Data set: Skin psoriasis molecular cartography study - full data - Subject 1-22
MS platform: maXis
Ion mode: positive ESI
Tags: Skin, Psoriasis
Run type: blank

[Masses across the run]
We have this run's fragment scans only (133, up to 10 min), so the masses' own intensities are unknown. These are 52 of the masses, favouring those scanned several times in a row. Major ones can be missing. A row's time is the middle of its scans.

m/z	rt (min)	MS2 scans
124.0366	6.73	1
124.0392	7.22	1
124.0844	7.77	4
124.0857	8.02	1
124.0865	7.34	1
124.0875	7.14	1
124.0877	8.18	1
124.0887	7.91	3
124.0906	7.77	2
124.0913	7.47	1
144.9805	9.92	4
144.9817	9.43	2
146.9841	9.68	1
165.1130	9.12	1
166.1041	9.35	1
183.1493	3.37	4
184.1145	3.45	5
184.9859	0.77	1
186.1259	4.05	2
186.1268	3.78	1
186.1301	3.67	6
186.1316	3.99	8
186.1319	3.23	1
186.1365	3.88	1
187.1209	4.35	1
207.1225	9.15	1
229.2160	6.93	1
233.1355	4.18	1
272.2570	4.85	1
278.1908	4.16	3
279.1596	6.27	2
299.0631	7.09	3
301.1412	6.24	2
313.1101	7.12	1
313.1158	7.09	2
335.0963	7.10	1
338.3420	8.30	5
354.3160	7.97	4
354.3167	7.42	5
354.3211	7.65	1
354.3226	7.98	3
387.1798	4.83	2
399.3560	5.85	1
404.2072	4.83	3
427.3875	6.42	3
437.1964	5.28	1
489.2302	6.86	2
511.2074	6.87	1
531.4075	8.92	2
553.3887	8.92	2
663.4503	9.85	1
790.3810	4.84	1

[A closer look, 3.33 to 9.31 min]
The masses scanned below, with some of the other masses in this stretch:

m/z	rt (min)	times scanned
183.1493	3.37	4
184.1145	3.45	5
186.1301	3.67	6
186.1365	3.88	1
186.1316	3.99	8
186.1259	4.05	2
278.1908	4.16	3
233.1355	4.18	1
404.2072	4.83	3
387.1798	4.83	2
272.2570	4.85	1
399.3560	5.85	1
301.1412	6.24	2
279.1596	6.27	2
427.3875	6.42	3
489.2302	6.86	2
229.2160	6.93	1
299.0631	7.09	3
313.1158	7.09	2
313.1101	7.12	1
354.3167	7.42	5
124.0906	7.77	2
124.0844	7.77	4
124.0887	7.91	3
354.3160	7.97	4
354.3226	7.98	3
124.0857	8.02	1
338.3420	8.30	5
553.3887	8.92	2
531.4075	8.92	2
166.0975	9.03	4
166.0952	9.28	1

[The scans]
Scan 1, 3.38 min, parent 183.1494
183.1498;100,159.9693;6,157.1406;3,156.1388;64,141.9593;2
Neutral losses: HCN to 156.1388. Likely formula C10H18N2O ([M+H]+, ion C10H19N2O+). A better scan would help confirm this. Confidence 0.91.

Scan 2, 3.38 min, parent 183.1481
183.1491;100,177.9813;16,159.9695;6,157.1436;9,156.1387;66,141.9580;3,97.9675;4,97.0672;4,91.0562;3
Likely formula C10H18N2O ([M+H]+, ion C10H19N2O+). Confidence 0.89.

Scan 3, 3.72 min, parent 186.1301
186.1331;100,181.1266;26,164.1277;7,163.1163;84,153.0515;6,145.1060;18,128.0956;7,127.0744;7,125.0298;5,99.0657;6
Unknown.

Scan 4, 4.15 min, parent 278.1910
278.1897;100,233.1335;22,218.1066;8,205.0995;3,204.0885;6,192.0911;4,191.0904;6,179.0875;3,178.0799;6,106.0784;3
Neutral losses: C2H7N to 233.1335. The ion is C20H24N+. A better scan would help confirm this.

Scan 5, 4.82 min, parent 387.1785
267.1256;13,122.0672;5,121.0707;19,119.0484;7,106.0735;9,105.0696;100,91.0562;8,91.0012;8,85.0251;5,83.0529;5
Likely formula C22H26O6 ([M+H]+, ion C22H27O6+). A better scan would help confirm this. Confidence 0.77.
Chance of each structure for C22H26O6 [M+H]+: Cc1ccc(C2OC3COC(c4ccc(C)cc4)OC3C(C(O)CO)O2)cc1 (0.42); Cc1ccccc1C1OC2COC(c3ccccc3C)OC2C(C(O)CO)O1 (0.06); Cc1ccc(C2OCC(C3OC(c4ccc(C)cc4)OC3C(O)CO)O2)cc1 (0.03); Cc1ccc(C2OCC(C(O)C(O)C3COC(c4ccc(C)cc4)O3)O2)cc1 (0.03); other (0.46)

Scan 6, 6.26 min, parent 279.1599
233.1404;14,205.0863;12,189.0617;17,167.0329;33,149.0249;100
The ion is C16H23O4+. A better scan would help confirm this. Much of the strong signal is not assigned to this ion.

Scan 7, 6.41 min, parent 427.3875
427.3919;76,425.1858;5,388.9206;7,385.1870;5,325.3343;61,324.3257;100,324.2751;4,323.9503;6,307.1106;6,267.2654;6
[M+H]+ of C25H50N2O3; a weak lead is carboxymethyl-dimethyl-[3-(octadecanoylamino)propyl]azanium, CCCCCCCCCCCCCCCCCC(=O)NCCC[N+](C)(C)CC(=O)[O-] or something close to it. Confidence 0.66.

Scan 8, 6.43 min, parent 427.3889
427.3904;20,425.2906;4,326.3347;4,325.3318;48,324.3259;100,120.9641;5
[M+H]+ of C25H50N2O3; a weak lead is carboxymethyl-dimethyl-[3-(octadecanoylamino)propyl]azanium, CCCCCCCCCCCCCCCCCC(=O)NCCC[N+](C)(C)CC(=O)[O-] or something close to it. Confidence 0.68.

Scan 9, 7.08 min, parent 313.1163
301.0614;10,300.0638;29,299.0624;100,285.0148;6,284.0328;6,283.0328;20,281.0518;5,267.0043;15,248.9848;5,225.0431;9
Likely siloxane background ion. Confidence 0.95.

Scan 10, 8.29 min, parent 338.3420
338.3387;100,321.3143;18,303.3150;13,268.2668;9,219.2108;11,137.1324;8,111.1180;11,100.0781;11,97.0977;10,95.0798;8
Neutral losses: NH3 to 321.3143. Likely formula C22H43NO ([M+H]+, ion C22H44NO+).

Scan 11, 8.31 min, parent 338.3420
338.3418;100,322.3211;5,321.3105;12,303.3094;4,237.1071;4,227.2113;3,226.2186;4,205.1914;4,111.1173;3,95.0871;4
The ion is C22H44NO+.

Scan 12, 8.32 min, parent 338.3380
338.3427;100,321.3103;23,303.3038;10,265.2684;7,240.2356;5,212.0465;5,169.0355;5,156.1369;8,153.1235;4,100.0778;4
Neutral losses: NH3 to 321.3103.

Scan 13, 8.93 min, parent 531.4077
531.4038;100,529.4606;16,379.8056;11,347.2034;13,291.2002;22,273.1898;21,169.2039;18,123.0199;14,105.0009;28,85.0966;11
[M+H]+ of C30H58O5S; a weak lead is Didodecyl 3,3'-sulphinylbispropionate, CCCCCCCCCCCCOC(=O)CC[S+]([O-])CCC(=O)OCCCCCCCCCCCC or something close to it.

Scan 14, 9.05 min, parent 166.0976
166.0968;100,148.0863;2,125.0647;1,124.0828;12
Neutral losses: H2O to 148.0863. Tentative composition C8H12N3O+. A better scan would help confirm this.

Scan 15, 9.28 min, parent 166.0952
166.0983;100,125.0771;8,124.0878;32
Likely formula C8H11N3O ([M+H]+, ion C8H12N3O+).

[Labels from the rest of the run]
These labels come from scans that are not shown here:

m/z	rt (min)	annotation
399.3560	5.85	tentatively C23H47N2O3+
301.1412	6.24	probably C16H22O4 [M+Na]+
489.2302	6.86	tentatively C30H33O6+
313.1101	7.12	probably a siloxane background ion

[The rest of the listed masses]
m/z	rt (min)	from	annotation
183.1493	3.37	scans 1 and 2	probably C10H18N2O [M+H]+
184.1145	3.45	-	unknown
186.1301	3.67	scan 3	unknown
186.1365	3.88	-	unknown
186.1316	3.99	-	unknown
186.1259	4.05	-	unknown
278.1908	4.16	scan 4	probably C20H24N+
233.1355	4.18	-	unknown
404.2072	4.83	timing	probably [M+NH4]+ of the molecule that gives 387.1798 (C22H26O6)
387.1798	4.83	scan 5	probably C22H26O6 [M+H]+
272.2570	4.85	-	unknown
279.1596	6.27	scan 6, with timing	probably [M+H]+ of the molecule that gives 301.1412 (C16H22O4)
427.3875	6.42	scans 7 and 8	tentatively carboxymethyl-dimethyl-[3-(octadecanoylamino)propyl]azanium or an isomer, C25H50N2O3 [M+H]+, usually a lab contaminant
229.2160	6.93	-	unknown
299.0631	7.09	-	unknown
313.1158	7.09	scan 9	probably a siloxane background ion
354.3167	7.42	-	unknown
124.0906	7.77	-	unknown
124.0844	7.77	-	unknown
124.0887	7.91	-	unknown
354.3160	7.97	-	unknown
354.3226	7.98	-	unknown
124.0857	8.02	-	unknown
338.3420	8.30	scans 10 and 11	probably C22H43NO [M+H]+
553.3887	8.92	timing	probably [M+Na]+ of the molecule that gives 531.4075 (tentatively Didodecyl 3,3'-sulphinylbispropionate or an isomer), usually a lab contaminant
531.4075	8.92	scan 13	tentatively Didodecyl 3,3'-sulphinylbispropionate or an isomer, C30H58O5S [M+H]+, usually a lab contaminant
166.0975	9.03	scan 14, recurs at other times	tentatively C8H12N3O+ (perhaps background, or a peak's tail)
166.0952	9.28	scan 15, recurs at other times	probably C8H11N3O [M+H]+ (perhaps background, or a peak's tail)

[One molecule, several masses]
- At 4.83 min, 2 masses probably come from one molecule, C22H26O6: 387.1798 [M+H]+ and 404.2072 [M+NH4]+.
- At 6.24 min, 2 masses probably come from one molecule, C16H22O4: 301.1412 [M+Na]+ and 279.1596 [M+H]+.
- At 8.92 min, 2 masses probably come from one molecule, tentatively Didodecyl 3,3'-sulphinylbispropionate or an isomer (C30H58O5S), usually a lab contaminant: 531.4075 [M+H]+ and 553.3887 [M+Na]+.